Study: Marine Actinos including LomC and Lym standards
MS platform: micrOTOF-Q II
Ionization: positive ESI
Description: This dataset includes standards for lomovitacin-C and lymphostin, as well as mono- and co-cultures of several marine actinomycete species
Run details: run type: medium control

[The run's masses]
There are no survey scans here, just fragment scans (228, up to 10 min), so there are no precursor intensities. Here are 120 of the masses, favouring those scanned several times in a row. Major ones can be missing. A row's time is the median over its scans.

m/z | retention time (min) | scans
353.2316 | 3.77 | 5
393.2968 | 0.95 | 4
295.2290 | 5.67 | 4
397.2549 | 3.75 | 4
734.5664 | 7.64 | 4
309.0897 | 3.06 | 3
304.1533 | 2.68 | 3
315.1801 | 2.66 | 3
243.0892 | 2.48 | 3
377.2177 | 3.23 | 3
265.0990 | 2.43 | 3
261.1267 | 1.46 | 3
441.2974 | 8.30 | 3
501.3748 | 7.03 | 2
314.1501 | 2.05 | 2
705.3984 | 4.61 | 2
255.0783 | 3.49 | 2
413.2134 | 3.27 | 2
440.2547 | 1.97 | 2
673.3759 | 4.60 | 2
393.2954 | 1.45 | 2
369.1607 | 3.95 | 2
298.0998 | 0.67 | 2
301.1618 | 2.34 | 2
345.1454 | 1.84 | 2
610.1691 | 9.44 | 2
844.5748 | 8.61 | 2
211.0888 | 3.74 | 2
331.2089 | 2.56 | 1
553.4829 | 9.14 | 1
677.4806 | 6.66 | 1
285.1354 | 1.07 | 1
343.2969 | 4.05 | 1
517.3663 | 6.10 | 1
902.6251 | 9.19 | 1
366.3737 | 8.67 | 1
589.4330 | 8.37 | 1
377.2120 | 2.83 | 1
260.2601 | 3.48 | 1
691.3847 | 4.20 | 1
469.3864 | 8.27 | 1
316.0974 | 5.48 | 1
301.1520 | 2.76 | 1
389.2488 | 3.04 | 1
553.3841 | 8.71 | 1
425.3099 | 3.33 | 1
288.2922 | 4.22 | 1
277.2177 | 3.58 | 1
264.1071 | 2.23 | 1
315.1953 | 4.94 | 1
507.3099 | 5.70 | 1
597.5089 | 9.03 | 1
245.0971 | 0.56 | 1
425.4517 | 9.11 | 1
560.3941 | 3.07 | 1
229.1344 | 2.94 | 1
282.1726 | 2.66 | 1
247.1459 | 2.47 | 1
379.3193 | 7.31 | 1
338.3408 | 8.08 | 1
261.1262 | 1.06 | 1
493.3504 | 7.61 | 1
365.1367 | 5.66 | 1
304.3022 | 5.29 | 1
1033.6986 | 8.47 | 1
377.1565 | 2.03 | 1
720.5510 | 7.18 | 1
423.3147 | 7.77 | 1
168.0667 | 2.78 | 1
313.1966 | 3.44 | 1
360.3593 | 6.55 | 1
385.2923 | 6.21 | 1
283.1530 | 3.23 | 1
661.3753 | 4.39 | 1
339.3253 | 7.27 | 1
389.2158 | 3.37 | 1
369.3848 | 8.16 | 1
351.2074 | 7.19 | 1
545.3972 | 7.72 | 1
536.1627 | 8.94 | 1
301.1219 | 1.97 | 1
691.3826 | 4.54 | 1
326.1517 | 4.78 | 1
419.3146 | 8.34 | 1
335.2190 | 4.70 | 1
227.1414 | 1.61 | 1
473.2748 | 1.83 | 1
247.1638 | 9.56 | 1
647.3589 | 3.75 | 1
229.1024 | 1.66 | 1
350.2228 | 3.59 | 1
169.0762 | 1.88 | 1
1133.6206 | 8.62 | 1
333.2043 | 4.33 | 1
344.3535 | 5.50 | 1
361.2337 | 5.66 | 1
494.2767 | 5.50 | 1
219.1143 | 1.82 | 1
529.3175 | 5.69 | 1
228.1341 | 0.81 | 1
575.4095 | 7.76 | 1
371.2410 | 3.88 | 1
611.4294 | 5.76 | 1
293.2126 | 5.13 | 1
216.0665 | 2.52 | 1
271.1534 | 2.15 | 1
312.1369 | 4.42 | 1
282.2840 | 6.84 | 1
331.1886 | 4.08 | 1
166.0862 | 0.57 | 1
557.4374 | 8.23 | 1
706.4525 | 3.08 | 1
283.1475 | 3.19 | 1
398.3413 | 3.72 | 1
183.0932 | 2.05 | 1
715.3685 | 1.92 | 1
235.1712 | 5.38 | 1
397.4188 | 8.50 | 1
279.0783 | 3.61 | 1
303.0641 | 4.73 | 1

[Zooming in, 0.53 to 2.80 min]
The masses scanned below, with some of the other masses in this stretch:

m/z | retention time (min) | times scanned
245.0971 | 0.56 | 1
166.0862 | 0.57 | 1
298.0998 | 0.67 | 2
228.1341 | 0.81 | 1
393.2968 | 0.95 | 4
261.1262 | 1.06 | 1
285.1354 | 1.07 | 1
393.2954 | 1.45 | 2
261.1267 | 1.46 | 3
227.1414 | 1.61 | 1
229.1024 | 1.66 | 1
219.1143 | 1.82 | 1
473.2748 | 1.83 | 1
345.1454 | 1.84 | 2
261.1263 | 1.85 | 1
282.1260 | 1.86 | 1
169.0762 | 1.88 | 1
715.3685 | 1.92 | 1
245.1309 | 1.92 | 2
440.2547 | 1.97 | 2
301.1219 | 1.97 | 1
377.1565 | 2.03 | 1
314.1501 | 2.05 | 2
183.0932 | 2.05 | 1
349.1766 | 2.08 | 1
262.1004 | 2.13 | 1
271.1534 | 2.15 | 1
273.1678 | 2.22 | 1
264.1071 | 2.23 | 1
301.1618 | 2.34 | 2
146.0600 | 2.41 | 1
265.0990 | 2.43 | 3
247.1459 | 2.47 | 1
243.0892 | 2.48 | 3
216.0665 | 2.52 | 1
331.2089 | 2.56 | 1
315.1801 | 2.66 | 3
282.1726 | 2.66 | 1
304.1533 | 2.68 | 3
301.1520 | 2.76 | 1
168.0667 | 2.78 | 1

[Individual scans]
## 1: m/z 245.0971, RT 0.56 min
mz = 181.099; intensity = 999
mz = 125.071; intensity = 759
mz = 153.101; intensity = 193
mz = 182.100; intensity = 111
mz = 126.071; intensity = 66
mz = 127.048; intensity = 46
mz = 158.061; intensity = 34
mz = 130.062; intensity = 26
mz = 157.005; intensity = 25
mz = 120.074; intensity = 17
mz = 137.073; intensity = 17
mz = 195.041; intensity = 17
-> Tentatively Cyclo(L-Pro-OMet), C[S+]([O-])CCC1NC(=O)C2CCCN2C1=O or a related isomer (C10H16N2O3S, [M+H]+). Likely class: Carboxylic acids and derivatives.
Peak assignments:
- 153.101 C8H13N2O+ (C2H4O2S lost)
- 125.071 C6H9N2O+ (C4H8O2S lost)

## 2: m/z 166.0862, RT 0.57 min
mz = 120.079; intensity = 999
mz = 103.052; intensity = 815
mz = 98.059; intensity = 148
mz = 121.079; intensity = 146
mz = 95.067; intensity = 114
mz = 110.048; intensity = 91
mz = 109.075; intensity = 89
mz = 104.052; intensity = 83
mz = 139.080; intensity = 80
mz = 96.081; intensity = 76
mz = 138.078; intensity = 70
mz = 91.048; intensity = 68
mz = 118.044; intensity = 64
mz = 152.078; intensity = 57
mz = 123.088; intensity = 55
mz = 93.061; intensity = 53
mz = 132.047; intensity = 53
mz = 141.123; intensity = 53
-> [M+H]+ of C9H11NO2, probably Phenylalanine, NC(Cc1ccccc1)C(=O)O. This scan alone may not settle the call.
Peak assignments:
- 120.079 C8H10N+ phenylalanine immonium
- 98.059 C5H8NO+ (C4H4O lost)
- 96.081 C6H10N+ (C3H2O2 lost)
Ranked candidates for C9H11NO2 [M+H]+:
- 0.84 Phenylalanine, NC(Cc1ccccc1)C(=O)O
- 0.16 something else

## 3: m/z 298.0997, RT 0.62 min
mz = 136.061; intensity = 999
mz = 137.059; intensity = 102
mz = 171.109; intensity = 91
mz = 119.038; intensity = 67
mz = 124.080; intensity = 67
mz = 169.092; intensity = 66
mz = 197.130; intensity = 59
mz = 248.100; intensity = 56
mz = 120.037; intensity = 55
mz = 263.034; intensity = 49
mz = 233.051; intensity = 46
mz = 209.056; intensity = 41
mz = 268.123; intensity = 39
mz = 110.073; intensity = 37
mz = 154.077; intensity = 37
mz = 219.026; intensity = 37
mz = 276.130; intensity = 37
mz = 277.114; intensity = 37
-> [M+H]+ of C11H15N5O3S; best candidate, uncertain: 5'-methylthioadenosine, CSCC1OC(n2cnc3c(N)ncnc32)C(O)C1O.
Peak assignments:
- 233.051 C10H9N4OS+
- 136.061 C5H6N5+ (C6H10O3S lost)
Ranked candidates for C11H15N5O3S [M+H]+:
- 0.69 5'-methylthioadenosine, CSCC1OC(n2cnc3c(N)ncnc32)C(O)C1O
- 0.31 something else

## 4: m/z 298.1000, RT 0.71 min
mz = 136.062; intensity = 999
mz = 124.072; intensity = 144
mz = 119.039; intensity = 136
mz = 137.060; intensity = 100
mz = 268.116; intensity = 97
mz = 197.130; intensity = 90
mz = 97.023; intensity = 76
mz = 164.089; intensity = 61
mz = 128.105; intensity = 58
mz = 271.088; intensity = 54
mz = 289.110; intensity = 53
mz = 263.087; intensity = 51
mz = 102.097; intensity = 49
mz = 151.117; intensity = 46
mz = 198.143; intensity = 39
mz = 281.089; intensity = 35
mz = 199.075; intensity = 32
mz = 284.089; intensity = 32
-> [M+H]+ of C11H15N5O3S; best candidate, uncertain: 5'-methylthioadenosine, CSCC1OC(n2cnc3c(N)ncnc32)C(O)C1O.
Peak assignments:
- 271.088 C10H15N4O3S+ (HCN lost)
- 137.060 C8H9O2+ (C3H7N5OS lost)
- 136.062 C5H6N5+ (C6H10O3S lost)
Ranked candidates for C11H15N5O3S [M+H]+:
- 0.69 5'-methylthioadenosine, CSCC1OC(n2cnc3c(N)ncnc32)C(O)C1O
- 0.31 something else

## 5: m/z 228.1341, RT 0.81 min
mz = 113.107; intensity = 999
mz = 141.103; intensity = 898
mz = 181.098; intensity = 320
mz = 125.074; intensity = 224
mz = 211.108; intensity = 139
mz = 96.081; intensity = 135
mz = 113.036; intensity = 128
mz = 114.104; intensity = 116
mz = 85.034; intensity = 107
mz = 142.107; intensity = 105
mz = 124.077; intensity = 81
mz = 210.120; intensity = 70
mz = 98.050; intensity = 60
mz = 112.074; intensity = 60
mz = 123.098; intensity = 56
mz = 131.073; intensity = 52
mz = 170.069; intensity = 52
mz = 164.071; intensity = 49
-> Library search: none. Candidate ion formulas, none certain: C10H18N3O3+, score 0.85. If right, neutral C10H17N3O3, [M+H]+. Under C10H18N3O3+: peaks explained: 211.108 C10H15N2O3+, 181.098 C9H13N2O2+, 164.071 C9H10NO2+, 141.103 C7H13N2O+, 124.077 C7H10NO+, 113.107 C6H13N2+, 113.036 C4H5N2O2+, 112.074 C6H10NO+, 96.081 C6H10N+. Neutral losses: NH3 to 211.108.

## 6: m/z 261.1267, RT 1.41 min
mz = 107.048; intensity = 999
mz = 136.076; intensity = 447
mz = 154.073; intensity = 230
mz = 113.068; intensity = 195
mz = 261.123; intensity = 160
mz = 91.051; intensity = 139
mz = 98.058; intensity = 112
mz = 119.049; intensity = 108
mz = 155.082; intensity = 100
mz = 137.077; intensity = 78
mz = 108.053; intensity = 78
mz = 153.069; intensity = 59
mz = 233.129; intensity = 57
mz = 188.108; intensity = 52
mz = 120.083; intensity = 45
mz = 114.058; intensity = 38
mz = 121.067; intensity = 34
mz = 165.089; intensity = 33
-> [M+H]+ of C14H16N2O3; probably cyclo(tyrosyl-prolyl), O=C1NC(Cc2ccc(O)cc2)C(=O)N2CCCC12 or a near isomer. Likely class: Carboxylic acids and derivatives.
Peak assignments:
- 261.123 precursor
- 233.129 C13H17N2O2+ (CO lost)
- 188.108 C12H14NO+ (C2H3NO2 lost)
- 155.082 C7H11N2O2+ (C7H6O lost)
- 153.069 C12H9+ (C2H8N2O3 lost)
- 136.076 C8H10NO+ (C6H7NO2 lost)
- 120.083 C8H10N+ (C6H7NO3 lost)
- 119.049 C8H7O+ (C6H10N2O2 lost)
- 107.048 C7H7O+ (C7H10N2O2 lost)
- 91.051 C2H7N2O2+ (C12H10O lost)

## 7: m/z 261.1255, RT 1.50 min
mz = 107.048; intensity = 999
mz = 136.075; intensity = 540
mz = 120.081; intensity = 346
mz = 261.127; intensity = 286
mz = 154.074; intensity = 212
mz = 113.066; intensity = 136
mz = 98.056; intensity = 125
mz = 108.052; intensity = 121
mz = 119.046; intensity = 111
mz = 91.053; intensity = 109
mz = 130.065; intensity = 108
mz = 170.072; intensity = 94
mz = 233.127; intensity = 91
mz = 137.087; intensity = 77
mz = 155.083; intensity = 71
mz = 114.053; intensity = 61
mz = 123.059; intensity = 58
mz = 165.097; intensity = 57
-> [M+H]+ of C14H16N2O3. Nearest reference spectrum cyclo(tyrosyl-prolyl), O=C1C(Cc2ccc(O)cc2)N=C(O)C2CCCN12; the fit is partial, so an isomer is as likely. (Organic acids and derivatives > Carboxylic acids and derivatives).
Peak assignments:
- 233.127 C13H17N2O2+ (CO lost)
- 155.083 C7H11N2O2+ (C7H6O lost)
- 136.075 C8H10NO+ (C6H7NO2 lost)
- 119.046 C3H7N2O3+ (C11H10 lost)
- 107.048 C7H7O+ (C7H10N2O2 lost)
- 91.053 C7H7+ (C7H10N2O3 lost)

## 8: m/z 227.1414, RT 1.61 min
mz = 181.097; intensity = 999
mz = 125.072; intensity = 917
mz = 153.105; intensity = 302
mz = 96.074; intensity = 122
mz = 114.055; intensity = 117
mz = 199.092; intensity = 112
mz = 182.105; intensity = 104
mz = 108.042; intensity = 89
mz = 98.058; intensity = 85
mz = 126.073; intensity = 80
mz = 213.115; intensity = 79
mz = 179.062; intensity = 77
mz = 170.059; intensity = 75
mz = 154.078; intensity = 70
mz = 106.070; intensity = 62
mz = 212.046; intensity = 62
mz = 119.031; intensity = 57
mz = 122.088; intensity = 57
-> Likely formula C11H18N2O3 ([M+H]+, ion C11H19N2O3+). This scan alone may not settle the call.
Peak assignments:
- 181.097 C9H13N2O2+ (C2H6O lost)
- 125.072 C6H9N2O+ (C5H10O2 lost)
- 114.055 C5H8NO2+ (C6H11NO lost)

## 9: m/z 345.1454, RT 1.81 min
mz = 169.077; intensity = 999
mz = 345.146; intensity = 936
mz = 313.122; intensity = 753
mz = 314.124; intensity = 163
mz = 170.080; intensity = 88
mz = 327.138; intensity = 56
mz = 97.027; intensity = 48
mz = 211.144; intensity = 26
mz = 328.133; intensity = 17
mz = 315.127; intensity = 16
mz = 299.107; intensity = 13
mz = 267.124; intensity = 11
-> Likely formula C18H20N2O5 ([M+H]+, ion C18H21N2O5+).
Peak assignments:
- 345.146 precursor
- 327.138 C18H19N2O4+ (H2O lost)
- 313.122 C17H17N2O4+ (CH4O lost)
- 169.077 C11H9N2+ (C7H12O5 lost)
- 97.027 C5H5O2+

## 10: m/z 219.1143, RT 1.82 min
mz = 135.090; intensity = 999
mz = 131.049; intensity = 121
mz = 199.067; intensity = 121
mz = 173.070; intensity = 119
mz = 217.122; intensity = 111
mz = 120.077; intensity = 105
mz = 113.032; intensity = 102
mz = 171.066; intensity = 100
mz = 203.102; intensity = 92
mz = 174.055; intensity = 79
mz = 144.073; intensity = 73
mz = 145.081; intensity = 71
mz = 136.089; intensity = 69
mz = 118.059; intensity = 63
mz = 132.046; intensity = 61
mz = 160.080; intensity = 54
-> Ion formula probably C12H15N2O2+.
Peak assignments:
- 174.055 C10H8NO2+ (C2H7N lost)
- 173.070 C10H9N2O+ (C2H6O lost)
- 135.090 C8H11N2+ (C4H4O2 lost)
- 132.046 C8H6NO+ (C4H9NO lost)
- 131.049 C9H7O+ (C3H8N2O lost)

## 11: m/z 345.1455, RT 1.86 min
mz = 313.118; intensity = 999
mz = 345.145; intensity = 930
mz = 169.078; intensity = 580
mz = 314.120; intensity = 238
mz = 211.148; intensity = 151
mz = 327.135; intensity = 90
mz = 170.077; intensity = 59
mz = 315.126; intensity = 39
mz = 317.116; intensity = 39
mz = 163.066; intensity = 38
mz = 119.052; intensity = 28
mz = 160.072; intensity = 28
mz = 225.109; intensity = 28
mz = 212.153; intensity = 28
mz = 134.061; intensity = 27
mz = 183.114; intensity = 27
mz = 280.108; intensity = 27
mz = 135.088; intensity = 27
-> Likely formula C18H20N2O5 ([M+H]+, ion C18H21N2O5+). This scan alone may not settle the call.
Peak assignments:
- 345.145 precursor
- 327.135 C18H19N2O4+ (H2O lost)
- 313.118 C17H17N2O4+ (CH4O lost)
- 211.148 C16H19+ (C2H2N2O5 lost)
- 169.078 C11H9N2+ (C7H12O5 lost)

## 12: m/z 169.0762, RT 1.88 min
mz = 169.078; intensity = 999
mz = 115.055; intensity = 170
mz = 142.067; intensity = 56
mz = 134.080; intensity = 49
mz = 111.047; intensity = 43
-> Ion formula probably C11H9N2+.
Peak assignments:
- 169.078 precursor
- 115.055 C9H7+ (C2H2N2 lost)
Ranked candidates for C11H8N2 [M+H]+:
- 0.41 Norharman, c1ccc2c(c1)[nH]c1cnccc12
- 0.03 Carboline, c1ccc2c(c1)[nH]c1ncccc12
- 0.56 something else

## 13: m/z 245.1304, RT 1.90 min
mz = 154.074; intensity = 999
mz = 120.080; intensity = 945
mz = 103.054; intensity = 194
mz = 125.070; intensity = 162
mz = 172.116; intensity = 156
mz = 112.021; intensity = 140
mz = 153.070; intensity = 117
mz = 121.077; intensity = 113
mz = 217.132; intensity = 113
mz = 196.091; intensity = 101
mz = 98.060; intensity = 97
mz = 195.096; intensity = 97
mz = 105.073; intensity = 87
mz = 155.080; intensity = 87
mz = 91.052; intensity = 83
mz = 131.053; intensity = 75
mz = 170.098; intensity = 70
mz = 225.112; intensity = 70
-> Composition C14H17N2O2+; not identified further. Likely class: Carboxylic acids and derivatives.
Peak assignments:
- 217.132 C13H17N2O+ (CO lost)
- 170.098 C12H12N+ (C2H5NO2 lost)
- 155.080 C7H11N2O2+ (C7H6 lost)
- 153.070 C12H9+ (C2H8N2O2 lost)
- 125.070 C6H9N2O+ (C8H8O lost)
- 121.077 C7H9N2+ (C7H8O2 lost)
- 120.080 C8H10N+ (C6H7NO2 lost)
- 103.054 C8H7+ (C6H10N2O2 lost)
- 98.060 C5H8NO+ (C9H9NO lost)
- 91.052 C2H7N2O2+ (C12H10 lost)

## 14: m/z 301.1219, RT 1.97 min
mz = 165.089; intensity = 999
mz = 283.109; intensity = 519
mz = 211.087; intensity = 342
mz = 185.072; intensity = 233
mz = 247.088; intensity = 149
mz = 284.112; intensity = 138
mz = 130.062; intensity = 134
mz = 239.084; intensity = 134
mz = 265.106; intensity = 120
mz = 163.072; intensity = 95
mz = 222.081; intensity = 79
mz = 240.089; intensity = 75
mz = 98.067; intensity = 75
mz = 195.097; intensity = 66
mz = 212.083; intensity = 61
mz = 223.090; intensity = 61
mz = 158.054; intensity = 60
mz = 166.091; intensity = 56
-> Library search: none. No confident formula. Neutral losses: H2O to 283.109, 3 H2O to 247.088.

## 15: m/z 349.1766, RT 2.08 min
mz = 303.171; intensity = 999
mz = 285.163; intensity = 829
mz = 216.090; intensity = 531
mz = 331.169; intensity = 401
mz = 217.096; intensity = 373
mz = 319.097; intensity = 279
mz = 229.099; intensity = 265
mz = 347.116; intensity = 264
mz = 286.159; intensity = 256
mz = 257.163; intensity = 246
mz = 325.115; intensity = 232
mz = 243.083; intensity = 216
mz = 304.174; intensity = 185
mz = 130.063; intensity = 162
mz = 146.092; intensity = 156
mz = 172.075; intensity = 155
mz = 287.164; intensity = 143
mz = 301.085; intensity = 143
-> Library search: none. Candidate ion formulas, none certain: C18H25N2O5+, score 0.81. If right, neutral C18H24N2O5, [M+H]+. Under C18H25N2O5+: fragments: 331.169 C18H23N2O4+, 303.171 C17H23N2O3+, 285.163 C17H21N2O2+, 229.099 C13H13N2O2+, 217.096 C12H13N2O2+, 172.075 C11H10NO+. Neutral losses: CH2O2 to 303.171.

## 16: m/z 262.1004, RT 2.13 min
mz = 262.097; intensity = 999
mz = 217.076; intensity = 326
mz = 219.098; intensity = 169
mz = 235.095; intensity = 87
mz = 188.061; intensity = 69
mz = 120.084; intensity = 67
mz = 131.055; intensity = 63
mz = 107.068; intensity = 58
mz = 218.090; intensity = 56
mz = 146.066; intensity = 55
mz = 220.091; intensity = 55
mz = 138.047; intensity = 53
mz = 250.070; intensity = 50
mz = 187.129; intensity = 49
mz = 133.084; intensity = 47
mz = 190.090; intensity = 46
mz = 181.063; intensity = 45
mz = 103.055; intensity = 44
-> Ion formula probably C16H12N3O+. This scan alone may not settle the call.

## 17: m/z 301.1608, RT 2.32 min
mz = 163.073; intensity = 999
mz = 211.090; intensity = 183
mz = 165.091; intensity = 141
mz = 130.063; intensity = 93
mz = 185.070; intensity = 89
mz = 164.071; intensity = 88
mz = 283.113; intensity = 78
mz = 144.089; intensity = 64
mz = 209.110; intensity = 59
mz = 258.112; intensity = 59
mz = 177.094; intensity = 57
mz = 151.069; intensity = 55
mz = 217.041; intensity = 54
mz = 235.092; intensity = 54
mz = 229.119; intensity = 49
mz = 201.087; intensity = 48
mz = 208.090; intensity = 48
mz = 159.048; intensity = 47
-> Ion formula probably C11H21N6O4+. This scan alone may not settle the call.
Peak assignments:
- 235.092 C9H11N6O2+
Ranked candidates:
- 0.10 COCNc1nc(N(CO)COC)nc(N(CO)COC)n1 as [M+H-H2O]+
- 0.04 COCNc1nc(NC(C)=O)nc(N(COC)COC)n1 as [M+H]+
- 0.03 COCN(CO)c1nc(NCO)nc(N(COC)COC)n1 as [M+H-H2O]+
- 0.83 something else

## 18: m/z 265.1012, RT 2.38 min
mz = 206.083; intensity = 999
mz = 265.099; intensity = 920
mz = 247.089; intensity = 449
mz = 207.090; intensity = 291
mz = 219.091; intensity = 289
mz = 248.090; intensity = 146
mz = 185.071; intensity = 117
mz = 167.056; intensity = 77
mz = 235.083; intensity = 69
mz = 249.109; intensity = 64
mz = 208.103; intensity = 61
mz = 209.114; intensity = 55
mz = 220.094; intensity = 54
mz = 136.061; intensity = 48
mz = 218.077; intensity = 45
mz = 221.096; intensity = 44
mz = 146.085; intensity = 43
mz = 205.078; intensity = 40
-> [M+H]+ of C16H12N2O2, probably Perlolyrine, OCc1ccc(-c2nccc3c2[nH]c2ccccc23)o1.
Peak assignments:
- 265.099 precursor
- 247.089 C16H11N2O+ (H2O lost)
- 219.091 C15H11N2+ (CH2O2 lost)
- 207.090 C14H11N2+ (C2H2O2 lost)
- 185.071 C11H9N2O+ (C5H4O lost)
Ranked candidates for C16H12N2O2 [M+H]+:
- 0.72 Perlolyrine, OCc1ccc(-c2nccc3c2[nH]c2ccccc23)o1
- 0.28 something else

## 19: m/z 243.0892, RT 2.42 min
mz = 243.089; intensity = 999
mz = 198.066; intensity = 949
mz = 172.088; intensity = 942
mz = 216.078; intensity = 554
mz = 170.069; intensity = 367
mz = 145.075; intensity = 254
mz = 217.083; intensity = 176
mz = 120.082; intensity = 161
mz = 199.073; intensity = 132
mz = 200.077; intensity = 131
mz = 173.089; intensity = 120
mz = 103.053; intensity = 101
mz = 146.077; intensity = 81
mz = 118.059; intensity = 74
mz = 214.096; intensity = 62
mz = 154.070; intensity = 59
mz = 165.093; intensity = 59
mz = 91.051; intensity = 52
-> Formula C12H10N4O2, ion [M+H]+. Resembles lumichrome (n1c2cc(C)c(C)cc2nc2[nH]c(=O)[nH]c(=O)c12) but not peak for peak; possibly an isomer. Class: Organoheterocyclic compounds / Pteridines and derivatives.
Peak assignments:
- 243.089 precursor
- 216.078 C11H10N3O2+ (HCN lost)
- 198.066 C11H8N3O+ (CH3NO lost)
- 172.088 C10H10N3+ (C2HNO2 lost)
- 145.075 C9H9N2+ (C3H2N2O2 lost)
- 103.053 C8H7+ (C4H4N4O2 lost)

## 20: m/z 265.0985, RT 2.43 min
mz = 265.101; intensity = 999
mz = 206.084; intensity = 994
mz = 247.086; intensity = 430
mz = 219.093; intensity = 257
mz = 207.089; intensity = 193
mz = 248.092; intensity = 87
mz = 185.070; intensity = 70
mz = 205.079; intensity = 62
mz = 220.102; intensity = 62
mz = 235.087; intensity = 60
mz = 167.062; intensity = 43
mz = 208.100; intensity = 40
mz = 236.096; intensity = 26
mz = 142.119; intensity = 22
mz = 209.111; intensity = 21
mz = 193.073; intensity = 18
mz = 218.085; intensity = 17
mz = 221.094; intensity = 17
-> [M+H]+ of C16H12N2O2, probably Perlolyrine, OCc1ccc(-c2nccc3c2[nH]c2ccccc23)o1.
Peak assignments:
- 247.086 C16H11N2O+ (H2O lost)
- 235.087 C15H11N2O+ (CH2O lost)
- 219.093 C15H11N2+ (CH2O2 lost)
- 185.070 C11H9N2O+ (C5H4O lost)
- 167.062 C11H7N2+ (C5H6O2 lost)
Ranked candidates for C16H12N2O2 [M+H]+:
- 0.74 Perlolyrine, OCc1ccc(-c2nccc3c2[nH]c2ccccc23)o1
- 0.26 something else

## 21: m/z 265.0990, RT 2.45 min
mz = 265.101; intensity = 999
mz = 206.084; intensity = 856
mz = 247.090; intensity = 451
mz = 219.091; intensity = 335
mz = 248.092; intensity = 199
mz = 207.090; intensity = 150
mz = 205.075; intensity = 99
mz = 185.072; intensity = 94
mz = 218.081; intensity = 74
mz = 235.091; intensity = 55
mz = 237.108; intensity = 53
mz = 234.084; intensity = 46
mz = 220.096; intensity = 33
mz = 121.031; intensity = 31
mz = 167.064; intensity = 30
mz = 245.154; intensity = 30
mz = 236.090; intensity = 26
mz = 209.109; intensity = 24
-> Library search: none. Candidate ion formulas, none certain: C13H14FN2O3+, score 0.13. Neutral losses: CH2O2 to 219.091, C2H4O2 to 205.075.

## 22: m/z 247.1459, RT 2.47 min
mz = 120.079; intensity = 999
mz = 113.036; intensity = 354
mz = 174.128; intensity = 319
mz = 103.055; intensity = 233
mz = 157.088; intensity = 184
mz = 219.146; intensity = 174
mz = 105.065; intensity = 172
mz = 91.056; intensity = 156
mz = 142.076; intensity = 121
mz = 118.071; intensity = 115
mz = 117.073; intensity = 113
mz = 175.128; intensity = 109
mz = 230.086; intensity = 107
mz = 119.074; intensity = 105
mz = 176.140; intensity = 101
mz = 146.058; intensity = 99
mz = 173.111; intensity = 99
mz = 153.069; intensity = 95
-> Ion formula probably C14H19N2O2+.
Peak assignments:
- 174.128 C12H16N+ (C2H3NO2 lost)
- 153.069 C12H9+
- 120.079 C8H10N+ (C6H9NO2 lost)
- 113.036 C4H5N2O2+ (C10H14 lost)
- 105.065 C3H9N2O2+ (C11H10 lost)
- 103.055 C8H7+ (C6H12N2O2 lost)
- 91.056 C7H7+ (C7H12N2O2 lost)

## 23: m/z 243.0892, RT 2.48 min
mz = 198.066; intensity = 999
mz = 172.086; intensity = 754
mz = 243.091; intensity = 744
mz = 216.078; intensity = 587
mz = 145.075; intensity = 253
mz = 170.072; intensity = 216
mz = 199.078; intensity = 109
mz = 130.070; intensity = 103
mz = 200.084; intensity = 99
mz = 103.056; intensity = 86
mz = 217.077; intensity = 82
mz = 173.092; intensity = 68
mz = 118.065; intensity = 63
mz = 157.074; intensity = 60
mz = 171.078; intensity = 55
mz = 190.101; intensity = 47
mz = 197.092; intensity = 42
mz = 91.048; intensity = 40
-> Formula C12H10N4O2, ion [M+H]+. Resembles lumichrome (Cc1cc2nc3[nH]c(=O)[nH]c(=O)c3nc2cc1C) but not peak for peak; possibly an isomer. Compound class: Organoheterocyclic compounds / Pteridines and derivatives.
Peak assignments:
- 243.091 precursor
- 216.078 C11H10N3O2+ (HCN lost)
- 200.084 C11H10N3O+ (HNCO lost)
- 198.066 C11H8N3O+ (CH3NO lost)
- 172.086 C10H10N3+ (C2HNO2 lost)
- 170.072 C10H8N3+ (C2H3NO2 lost)
- 145.075 C9H9N2+ (C3H2N2O2 lost)
- 118.065 C8H8N+ (C4H3N3O2 lost)
- 103.056 C8H7+ (C4H4N4O2 lost)

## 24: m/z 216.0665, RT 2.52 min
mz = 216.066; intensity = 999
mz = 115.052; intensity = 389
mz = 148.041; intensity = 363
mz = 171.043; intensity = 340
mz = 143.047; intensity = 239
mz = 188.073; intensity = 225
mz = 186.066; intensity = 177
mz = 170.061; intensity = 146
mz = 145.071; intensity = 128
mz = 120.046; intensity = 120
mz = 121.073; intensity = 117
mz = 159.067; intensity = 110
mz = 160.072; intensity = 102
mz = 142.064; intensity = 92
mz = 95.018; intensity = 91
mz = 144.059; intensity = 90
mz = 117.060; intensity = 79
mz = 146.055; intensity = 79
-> Composition C12H10NO3+; not identified further.

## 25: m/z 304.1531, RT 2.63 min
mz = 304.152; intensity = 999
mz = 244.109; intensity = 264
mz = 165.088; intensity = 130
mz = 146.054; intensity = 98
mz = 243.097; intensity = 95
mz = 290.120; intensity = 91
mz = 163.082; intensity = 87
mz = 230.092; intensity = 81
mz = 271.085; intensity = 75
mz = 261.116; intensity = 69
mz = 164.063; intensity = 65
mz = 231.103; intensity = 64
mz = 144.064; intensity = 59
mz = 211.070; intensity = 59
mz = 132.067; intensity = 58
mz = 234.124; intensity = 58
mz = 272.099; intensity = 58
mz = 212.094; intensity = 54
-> Composition C15H23NNaO4+; not identified further. Another ion of the same compound would help confirm this.
Peak assignments:
- 304.152 precursor
- 243.097 C13H16NaO3+ (C2H7NO lost)
- 231.103 C14H15O3+
- 212.094 C10H14NO4+ (C5H9Na lost)
- 165.088 C8H14NaO2+ (C7H9NO2 lost)
- 132.067 C5H10NO3+ (C10H13NaO lost)

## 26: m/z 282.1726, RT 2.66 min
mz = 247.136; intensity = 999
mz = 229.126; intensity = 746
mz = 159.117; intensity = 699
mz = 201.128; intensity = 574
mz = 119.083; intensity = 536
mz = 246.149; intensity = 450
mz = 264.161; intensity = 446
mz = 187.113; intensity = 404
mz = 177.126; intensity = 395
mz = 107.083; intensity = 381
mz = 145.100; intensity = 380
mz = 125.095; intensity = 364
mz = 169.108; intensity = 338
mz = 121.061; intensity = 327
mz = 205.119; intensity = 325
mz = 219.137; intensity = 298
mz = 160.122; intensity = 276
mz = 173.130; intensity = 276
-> Composition C15H24NO4+; not identified further.
Peak assignments:
- 264.161 C15H22NO3+ (H2O lost)
- 246.149 C15H20NO2+ (2 H2O lost)
- 219.137 C14H19O2+ (CH5NO2 lost)
- 201.128 C14H17O+
- 187.113 C13H15O+
- 177.126 C12H17O+ (C3H7NO3 lost)
- 159.117 C12H15+ (C3H9NO4 lost)
- 145.100 C11H13+ (C4H11NO4 lost)
- 125.095 C8H13O+ (C7H11NO3 lost)

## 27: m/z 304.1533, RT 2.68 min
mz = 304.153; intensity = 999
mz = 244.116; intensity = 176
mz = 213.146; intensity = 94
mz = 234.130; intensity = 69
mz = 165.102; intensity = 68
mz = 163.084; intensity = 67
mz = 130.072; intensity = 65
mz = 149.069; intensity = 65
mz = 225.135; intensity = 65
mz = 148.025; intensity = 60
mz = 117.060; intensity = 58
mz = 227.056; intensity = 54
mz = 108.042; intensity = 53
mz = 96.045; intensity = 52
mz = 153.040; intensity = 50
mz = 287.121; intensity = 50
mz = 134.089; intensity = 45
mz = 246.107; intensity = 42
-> Composition C15H23NNaO4+; not identified further. Another ion of the same compound would help confirm this.

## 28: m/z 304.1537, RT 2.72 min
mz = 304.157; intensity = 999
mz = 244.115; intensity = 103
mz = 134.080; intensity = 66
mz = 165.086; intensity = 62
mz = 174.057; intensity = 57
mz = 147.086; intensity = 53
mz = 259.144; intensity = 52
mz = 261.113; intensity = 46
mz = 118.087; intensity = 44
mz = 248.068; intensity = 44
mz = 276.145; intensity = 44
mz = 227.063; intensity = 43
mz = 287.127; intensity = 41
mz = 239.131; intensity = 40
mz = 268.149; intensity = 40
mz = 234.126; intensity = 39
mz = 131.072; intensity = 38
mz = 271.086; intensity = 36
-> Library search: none. Candidate ion formulas, none certain: C12H22N3O6+, score 0.28. Neutral losses: NH3 to 287.127. Fragments with one fitting formula: 134.080 C5H12NO3+, 118.087 C5H12NO2+.

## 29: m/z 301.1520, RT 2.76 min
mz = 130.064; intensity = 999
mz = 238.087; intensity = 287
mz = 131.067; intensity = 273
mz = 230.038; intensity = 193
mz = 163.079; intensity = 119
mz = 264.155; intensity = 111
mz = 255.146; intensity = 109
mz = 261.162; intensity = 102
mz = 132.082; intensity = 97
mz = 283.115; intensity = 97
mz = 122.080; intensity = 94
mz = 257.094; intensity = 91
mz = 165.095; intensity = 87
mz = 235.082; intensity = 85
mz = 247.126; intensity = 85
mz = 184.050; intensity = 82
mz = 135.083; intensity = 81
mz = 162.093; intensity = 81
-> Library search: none. No confident formula. Neutral losses: CH2O2 to 255.146. Fragments with one fitting formula: 122.080 C4H12NO3+.

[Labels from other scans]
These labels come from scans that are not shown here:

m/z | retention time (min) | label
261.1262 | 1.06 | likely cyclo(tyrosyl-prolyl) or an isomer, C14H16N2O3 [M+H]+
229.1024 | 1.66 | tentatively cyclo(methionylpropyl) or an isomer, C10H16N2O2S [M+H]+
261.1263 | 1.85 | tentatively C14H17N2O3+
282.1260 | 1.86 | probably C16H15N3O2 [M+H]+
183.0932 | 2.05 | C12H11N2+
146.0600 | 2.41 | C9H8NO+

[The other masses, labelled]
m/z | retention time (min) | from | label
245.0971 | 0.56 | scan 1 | tentatively Cyclo(L-Pro-OMet) or an isomer, C10H16N2O3S [M+H]+
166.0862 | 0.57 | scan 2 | likely Phenylalanine, C9H11NO2 [M+H]+
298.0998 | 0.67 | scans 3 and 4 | tentatively 5'-methylthioadenosine, C11H15N5O3S [M+H]+
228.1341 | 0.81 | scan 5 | unknown
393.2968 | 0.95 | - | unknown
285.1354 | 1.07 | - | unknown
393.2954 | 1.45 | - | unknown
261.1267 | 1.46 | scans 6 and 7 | likely cyclo(tyrosyl-prolyl) or an isomer, C14H16N2O3 [M+H]+
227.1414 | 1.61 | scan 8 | probably C11H18N2O3 [M+H]+
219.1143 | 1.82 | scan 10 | tentatively C12H15N2O2+
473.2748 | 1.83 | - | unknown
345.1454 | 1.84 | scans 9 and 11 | probably C18H20N2O5 [M+H]+
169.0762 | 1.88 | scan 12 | tentatively C11H9N2+
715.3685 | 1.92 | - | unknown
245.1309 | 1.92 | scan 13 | C14H17N2O2+
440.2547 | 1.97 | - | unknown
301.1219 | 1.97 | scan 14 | unknown
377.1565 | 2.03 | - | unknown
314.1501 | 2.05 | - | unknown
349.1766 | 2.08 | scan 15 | unknown
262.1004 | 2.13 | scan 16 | tentatively C16H12N3O+
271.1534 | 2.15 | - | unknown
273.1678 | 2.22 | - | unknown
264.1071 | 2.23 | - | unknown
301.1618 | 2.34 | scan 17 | tentatively C11H21N6O4+
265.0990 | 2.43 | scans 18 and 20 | likely Perlolyrine, C16H12N2O2 [M+H]+
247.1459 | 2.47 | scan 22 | tentatively C14H19N2O2+
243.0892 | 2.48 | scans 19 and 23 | tentatively lumichrome or an isomer, C12H10N4O2 [M+H]+
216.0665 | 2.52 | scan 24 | probably C12H10NO3+
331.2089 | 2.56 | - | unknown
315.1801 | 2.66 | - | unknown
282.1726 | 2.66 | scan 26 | C15H24NO4+
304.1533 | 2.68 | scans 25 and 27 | probably C15H23NNaO4+
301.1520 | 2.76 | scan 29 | unknown
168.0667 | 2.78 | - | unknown